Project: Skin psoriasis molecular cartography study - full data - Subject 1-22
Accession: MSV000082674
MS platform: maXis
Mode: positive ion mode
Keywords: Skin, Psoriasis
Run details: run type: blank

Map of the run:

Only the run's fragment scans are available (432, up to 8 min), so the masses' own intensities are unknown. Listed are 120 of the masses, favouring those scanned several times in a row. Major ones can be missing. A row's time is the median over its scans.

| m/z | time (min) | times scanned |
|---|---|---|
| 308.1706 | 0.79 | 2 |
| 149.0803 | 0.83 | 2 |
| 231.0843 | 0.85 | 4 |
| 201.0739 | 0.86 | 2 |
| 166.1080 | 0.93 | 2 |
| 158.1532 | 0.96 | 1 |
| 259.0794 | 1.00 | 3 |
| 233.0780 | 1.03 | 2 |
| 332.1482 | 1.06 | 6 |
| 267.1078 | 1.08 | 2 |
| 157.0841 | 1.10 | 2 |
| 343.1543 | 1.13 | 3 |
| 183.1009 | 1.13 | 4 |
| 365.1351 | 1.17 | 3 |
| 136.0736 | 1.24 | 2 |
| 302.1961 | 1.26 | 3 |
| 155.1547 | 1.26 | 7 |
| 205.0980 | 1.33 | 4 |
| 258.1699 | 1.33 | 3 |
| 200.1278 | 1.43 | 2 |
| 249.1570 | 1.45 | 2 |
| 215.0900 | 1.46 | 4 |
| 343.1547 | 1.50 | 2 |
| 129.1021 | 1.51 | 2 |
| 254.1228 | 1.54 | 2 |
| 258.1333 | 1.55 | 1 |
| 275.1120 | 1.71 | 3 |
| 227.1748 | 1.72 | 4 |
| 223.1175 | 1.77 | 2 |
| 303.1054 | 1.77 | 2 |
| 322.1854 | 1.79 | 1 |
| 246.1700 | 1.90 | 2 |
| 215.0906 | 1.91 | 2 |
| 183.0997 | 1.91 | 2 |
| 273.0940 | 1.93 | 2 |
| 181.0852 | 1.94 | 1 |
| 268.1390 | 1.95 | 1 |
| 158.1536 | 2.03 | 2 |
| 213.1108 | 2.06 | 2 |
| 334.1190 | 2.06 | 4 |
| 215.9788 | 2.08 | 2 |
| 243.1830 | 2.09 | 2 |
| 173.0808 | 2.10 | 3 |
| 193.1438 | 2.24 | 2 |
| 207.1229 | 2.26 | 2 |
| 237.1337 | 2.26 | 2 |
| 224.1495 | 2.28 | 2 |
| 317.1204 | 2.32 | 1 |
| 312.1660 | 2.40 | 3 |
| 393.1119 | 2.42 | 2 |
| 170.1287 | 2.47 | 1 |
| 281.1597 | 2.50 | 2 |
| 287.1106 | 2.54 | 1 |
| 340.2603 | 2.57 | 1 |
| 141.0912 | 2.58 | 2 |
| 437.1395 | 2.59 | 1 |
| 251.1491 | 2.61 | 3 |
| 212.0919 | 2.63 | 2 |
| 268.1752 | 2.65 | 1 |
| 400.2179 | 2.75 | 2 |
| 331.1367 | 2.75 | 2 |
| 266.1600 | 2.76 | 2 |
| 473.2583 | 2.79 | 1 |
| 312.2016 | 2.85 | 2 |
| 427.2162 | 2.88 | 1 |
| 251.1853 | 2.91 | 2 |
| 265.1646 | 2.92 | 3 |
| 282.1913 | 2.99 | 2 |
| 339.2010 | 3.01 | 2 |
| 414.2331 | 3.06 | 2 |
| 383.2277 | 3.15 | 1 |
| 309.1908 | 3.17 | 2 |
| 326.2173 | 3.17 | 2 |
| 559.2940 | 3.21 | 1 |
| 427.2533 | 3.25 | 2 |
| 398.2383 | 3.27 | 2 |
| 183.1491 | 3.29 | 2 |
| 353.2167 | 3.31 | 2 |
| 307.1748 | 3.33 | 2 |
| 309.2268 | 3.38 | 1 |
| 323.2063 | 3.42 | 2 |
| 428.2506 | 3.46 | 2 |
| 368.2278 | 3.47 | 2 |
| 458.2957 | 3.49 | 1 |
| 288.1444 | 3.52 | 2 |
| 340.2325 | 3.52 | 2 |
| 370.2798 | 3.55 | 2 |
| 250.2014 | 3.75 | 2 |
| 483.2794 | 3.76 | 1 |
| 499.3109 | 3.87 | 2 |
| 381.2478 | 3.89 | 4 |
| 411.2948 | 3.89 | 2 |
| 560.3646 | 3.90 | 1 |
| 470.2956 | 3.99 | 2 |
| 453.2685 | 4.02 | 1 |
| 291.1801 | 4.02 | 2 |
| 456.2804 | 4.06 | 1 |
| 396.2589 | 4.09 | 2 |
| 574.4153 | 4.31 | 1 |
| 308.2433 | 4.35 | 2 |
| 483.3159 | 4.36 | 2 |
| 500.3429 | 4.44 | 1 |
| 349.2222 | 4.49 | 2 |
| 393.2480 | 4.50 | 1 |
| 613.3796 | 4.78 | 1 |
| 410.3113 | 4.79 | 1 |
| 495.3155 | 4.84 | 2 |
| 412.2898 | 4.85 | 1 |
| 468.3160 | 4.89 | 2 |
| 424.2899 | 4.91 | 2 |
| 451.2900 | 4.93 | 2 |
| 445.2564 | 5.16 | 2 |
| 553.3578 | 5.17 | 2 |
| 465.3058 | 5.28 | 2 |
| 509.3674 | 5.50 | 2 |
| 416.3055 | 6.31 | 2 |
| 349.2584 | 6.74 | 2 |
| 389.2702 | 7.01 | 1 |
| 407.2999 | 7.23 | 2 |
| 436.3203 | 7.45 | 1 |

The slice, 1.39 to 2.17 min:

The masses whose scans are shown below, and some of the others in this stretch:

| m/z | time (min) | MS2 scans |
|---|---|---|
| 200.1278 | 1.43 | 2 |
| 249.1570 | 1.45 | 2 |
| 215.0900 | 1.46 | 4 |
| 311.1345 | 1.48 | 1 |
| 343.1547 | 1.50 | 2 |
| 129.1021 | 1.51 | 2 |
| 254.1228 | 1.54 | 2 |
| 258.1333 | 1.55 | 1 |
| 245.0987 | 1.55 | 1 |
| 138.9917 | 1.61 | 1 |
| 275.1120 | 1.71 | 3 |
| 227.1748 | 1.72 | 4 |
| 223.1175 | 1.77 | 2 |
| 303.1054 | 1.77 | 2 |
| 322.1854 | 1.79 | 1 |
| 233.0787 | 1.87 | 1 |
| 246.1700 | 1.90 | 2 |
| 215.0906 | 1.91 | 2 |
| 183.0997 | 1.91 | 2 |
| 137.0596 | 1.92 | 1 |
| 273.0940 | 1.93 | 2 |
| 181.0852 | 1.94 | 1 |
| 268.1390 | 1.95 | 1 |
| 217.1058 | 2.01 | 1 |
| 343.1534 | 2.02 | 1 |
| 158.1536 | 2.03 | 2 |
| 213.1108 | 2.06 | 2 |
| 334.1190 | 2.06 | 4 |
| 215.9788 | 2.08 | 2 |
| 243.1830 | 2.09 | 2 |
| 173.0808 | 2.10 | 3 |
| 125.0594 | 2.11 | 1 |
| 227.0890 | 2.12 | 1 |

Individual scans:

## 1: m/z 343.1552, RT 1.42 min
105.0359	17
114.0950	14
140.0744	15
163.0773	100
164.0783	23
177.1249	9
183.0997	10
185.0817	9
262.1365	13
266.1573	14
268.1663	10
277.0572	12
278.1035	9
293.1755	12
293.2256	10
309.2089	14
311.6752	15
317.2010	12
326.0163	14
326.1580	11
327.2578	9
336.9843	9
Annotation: Best ion formula, uncertain: C20H23O5+. Much of the strong signal is not assigned to this ion.

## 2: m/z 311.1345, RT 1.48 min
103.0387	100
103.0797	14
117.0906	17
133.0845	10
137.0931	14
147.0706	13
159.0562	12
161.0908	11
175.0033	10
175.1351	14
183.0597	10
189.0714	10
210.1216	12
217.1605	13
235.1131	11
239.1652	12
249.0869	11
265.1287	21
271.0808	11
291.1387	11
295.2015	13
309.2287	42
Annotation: Mass differences fit CH2O2 to 265.1287. Low-mass fragments fit 161.0908 C6H13N2O3+, 103.0387 C4H7O3+.

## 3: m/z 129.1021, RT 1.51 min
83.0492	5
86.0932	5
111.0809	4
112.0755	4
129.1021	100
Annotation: C6H13N2O+; most likely C6H12N2O as [M+H]+. No structure assigned.
Assigned peaks: 83.0492: C5H7O+ (loss of CH6N2); 112.0755: C6H10NO+ (loss of NH3); 129.1021: C6H13N2O+ (precursor)
Ranked candidates for C6H12N2O [M+H]+: piperidine-1-carboxamide, NC(=O)N1CCCCC1 18%; 4-Piperidinecarboxamide, NC(=O)C1CCNCC1 11%; not listed 71%

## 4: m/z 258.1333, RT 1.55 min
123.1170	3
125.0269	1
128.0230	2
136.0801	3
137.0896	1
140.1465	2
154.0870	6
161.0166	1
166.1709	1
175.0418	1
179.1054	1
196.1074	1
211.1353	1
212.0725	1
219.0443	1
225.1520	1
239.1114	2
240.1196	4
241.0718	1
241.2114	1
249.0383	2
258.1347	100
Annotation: Best ion formula, uncertain: C12H20NO5+.

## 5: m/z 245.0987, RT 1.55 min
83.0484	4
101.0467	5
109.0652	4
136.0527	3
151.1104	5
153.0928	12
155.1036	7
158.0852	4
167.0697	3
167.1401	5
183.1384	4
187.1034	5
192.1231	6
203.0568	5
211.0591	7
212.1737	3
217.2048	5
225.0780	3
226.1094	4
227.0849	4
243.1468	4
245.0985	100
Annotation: Low-mass fragments fit 109.0652 C7H9O+.

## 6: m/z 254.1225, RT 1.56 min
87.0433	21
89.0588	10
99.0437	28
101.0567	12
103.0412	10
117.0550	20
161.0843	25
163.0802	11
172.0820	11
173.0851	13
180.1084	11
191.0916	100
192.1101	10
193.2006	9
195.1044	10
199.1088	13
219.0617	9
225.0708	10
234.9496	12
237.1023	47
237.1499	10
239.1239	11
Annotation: Low-mass fragments fit 117.0550 C5H9O3+, 89.0588 C4H9O2+, 87.0433 C4H7O2+.

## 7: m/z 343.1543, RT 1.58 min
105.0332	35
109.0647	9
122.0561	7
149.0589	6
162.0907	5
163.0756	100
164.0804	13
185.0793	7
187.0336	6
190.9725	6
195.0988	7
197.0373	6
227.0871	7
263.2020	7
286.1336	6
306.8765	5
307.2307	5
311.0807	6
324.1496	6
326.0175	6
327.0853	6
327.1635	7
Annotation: [M+H]+ of C20H22O5; best candidate, uncertain: Di(propylene glycol) dibenzoate, CC(COCC(C)OC(=O)c1ccccc1)OC(=O)c1ccccc1.
Assigned peaks: 105.0332: C7H5O+; 109.0647: C7H9O+; 149.0589: C9H9O2+; 163.0756: C10H11O2+; 185.0793: C9H13O4+; 227.0871: C18H11+
Ranked candidates for C20H22O5 [M+H]+: Di(propylene glycol) dibenzoate, CC(COCC(C)OC(=O)c1ccccc1)OC(=O)c1ccccc1 54%; 2-(2-benzoyloxypropoxy)propyl benzoate, CC(COC(=O)c1ccccc1)OCC(C)OC(=O)c1ccccc1 8%; 3-(3-benzoyloxypropoxy)propyl benzoate, O=C(OCCCOCCCOC(=O)c1ccccc1)c1ccccc1 6%; not listed 32%

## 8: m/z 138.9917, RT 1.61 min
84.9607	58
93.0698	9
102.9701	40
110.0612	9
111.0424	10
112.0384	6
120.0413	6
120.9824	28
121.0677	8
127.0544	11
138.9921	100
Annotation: Likely metal adduct ion.

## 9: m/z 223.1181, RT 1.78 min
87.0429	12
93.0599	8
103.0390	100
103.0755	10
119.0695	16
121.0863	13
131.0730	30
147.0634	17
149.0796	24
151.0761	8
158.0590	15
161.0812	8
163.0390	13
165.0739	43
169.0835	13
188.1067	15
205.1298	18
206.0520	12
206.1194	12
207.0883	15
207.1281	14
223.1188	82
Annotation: Best ion formula, uncertain: C9H19O6+. A better scan would help confirm this.

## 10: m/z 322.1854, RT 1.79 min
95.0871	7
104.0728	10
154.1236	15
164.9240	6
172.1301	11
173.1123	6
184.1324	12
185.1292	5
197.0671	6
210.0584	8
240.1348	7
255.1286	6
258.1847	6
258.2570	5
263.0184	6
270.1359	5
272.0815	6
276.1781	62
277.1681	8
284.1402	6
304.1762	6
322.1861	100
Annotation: Tentative formulas, best first: C14H28NO7+ 0.80; C18H28NO2S+ 0.11. The first would be C14H27NO7 as [M+H]+. Assuming C14H28NO7+: fragment formulas: 304.1762 C14H26NO6+, 276.1781 C13H26NO5+, 184.1324 C10H18NO2+, 154.1236 C9H16NO+.

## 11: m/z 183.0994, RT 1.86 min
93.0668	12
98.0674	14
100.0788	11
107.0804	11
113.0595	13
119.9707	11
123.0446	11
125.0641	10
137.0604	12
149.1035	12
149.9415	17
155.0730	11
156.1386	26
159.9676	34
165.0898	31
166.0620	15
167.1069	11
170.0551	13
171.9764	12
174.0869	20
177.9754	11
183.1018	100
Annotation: Mass differences fit H2O to 165.0898. Low-mass fragments fit 123.0446 C7H7O2+.

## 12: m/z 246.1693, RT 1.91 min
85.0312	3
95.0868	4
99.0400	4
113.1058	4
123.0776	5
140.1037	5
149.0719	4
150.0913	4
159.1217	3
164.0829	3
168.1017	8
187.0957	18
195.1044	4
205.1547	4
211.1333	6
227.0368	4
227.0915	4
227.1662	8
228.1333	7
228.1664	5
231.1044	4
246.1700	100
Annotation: Best ion formula, uncertain: C12H24NO4+.

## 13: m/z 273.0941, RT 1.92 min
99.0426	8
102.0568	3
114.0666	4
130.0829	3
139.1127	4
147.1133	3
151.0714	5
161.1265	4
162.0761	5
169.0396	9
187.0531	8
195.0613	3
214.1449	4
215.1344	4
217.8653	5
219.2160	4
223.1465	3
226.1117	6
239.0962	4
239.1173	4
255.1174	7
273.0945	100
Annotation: Not annotated.

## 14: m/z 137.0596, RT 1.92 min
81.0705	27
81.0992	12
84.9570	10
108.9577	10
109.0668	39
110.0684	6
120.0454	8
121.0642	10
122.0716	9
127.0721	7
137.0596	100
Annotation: C8H9O2+; most likely C8H8O2 as [M+H]+. No structure assigned.

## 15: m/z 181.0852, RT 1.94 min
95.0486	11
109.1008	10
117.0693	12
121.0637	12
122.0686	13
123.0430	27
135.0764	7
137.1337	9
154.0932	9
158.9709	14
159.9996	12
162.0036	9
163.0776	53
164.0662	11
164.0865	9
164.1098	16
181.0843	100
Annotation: C10H13O3+; most likely C10H12O3 as [M+H]+. No structure assigned.

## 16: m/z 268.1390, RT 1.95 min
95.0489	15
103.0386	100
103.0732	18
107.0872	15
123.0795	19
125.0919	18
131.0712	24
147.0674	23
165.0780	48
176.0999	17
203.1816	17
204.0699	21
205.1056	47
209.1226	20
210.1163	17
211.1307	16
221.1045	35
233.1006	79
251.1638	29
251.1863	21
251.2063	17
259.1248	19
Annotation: Tentative formulas, best first: C10H22NO7+ 0.28. Mass differences fit H2O + NH3 to 233.1006. Low-mass fragments fit 103.0386 C4H7O3+.

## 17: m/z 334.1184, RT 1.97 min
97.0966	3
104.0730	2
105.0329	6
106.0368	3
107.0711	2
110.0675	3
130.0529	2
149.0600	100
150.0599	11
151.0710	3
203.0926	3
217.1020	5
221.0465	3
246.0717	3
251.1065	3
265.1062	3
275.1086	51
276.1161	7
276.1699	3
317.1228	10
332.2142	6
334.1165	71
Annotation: Tentative formulas, best first: C17H21NO4P+ 0.18.

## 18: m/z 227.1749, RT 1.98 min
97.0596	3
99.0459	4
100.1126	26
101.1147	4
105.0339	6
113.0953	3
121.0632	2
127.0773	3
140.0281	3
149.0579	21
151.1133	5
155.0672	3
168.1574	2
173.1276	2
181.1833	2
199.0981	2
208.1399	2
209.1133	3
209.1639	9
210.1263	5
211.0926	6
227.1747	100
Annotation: C12H23N2O2+; most likely C12H22N2O2 as [M+H]+. No structure assigned.

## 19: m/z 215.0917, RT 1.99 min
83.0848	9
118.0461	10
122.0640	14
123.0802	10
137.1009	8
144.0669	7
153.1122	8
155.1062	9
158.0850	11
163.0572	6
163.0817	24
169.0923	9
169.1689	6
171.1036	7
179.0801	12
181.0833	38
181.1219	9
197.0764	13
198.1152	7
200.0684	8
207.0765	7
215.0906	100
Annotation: Low-mass fragments fit 83.0848 C6H11+.

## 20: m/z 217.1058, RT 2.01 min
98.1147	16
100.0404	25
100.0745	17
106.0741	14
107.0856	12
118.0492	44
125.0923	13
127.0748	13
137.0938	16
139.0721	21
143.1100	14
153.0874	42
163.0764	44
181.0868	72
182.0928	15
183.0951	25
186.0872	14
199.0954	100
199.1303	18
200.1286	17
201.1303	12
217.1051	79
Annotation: Best ion formula, uncertain: C10H17O5+. Another ion of the same compound would help confirm this.

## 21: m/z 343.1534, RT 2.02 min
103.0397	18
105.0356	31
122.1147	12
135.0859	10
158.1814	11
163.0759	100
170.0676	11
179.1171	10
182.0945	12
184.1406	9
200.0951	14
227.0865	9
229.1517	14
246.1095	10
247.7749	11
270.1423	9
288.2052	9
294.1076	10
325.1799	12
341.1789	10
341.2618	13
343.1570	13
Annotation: C20H23O5+; most likely C20H22O5 as [M+H]+. No structure assigned.

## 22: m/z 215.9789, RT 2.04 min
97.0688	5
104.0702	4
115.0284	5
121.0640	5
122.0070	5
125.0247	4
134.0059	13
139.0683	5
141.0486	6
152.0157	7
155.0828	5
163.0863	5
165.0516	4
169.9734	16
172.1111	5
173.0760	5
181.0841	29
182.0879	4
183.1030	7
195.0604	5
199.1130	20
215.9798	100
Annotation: Mass differences fit CH2O2 to 169.9734.

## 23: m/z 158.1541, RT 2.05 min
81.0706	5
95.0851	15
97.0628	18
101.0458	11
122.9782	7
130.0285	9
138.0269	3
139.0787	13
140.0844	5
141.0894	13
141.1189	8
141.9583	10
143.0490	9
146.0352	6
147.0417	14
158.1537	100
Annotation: Unassigned.

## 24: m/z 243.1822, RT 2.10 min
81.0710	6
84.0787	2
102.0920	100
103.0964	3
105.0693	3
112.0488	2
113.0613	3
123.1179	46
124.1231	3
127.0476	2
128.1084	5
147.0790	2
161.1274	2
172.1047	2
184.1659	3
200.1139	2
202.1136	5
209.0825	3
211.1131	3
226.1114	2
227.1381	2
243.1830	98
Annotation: Tentative formulas, best first: C11H23N4O2+ 0.11. Low-mass fragments fit 102.0920 C5H12NO+.

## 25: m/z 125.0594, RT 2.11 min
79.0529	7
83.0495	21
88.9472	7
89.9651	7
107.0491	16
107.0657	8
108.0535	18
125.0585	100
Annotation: C7H9O2+; most likely C7H8O2 as [M+H]+. No structure assigned.
Assigned peaks: 79.0529: C6H7+ (loss of CH2O2); 83.0495: C5H7O+ (loss of C2H2O); 107.0491: C7H7O+ (loss of H2O); 125.0585: C7H9O2+ (precursor)
Ranked candidates for C7H8O2 [M+H]+: 2-Acetyl-5-methylfuran, CC(=O)c1ccc(C)o1 27%; 2-Furylacetone, CC(=O)Cc1ccco1 7%; 8-oxabicyclo[3.2.1]oct-6-en-3-one, O=C1CC2C=CC(C1)O2 7%; not listed 59%

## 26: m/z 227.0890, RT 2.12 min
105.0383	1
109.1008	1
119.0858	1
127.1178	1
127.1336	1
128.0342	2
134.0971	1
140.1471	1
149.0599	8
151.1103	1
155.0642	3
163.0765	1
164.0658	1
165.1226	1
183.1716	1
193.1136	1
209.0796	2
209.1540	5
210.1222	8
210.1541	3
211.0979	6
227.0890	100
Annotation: Mass differences fit H2O to 209.0796. Low-mass fragments fit 109.1008 C8H13+.

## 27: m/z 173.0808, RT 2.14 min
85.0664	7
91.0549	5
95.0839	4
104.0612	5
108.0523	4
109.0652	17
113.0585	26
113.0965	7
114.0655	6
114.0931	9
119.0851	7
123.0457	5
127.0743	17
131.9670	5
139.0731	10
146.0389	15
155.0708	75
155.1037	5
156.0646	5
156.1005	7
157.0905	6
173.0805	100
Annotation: C8H13O4+; most likely C8H12O4 as [M+H]+. No structure assigned.
Assigned peaks: 91.0549: C7H7+; 109.0652: C7H9O+ (loss of CH2O2 + H2O); 113.0585: C6H9O2+ (loss of C2H4O2); 127.0743: C7H11O2+ (loss of CH2O2); 155.0708: C8H11O3+ (loss of H2O); 173.0805: C8H13O4+ (precursor)

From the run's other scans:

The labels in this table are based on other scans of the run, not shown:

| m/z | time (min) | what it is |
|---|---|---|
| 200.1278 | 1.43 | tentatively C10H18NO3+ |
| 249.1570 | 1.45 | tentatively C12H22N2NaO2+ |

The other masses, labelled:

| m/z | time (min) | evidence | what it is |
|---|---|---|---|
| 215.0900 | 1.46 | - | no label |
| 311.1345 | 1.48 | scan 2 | no label |
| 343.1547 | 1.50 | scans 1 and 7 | tentatively Di(propylene glycol) dibenzoate, C20H22O5 [M+H]+, usually a lab contaminant |
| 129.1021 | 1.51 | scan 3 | probably C6H12N2O [M+H]+ |
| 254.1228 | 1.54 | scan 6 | no label |
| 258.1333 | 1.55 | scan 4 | tentatively C12H20NO5+ |
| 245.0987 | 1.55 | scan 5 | no label |
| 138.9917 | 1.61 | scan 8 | probably a metal adduct ion |
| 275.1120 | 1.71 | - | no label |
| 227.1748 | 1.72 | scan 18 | probably C12H22N2O2 [M+H]+ |
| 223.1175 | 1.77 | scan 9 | tentatively C9H19O6+ |
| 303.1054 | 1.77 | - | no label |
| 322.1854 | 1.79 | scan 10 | no label |
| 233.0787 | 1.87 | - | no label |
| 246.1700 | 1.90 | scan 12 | tentatively C12H24NO4+ |
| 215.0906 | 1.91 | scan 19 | no label |
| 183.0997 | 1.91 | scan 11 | no label |
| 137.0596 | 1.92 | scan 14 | probably C8H8O2 [M+H]+ |
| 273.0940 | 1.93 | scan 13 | no label |
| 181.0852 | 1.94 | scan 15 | probably C10H12O3 [M+H]+ |
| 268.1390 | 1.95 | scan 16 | no label |
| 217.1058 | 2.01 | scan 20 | tentatively C10H17O5+ |
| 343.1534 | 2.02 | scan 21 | probably C20H22O5 [M+H]+ |
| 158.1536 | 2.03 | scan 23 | no label |
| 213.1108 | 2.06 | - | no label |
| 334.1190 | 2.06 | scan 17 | no label |
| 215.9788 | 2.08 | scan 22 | no label |
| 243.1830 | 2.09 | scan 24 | no label |
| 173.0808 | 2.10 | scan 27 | probably C8H12O4 [M+H]+ |
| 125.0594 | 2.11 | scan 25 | probably C7H8O2 [M+H]+ |
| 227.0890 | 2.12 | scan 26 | no label |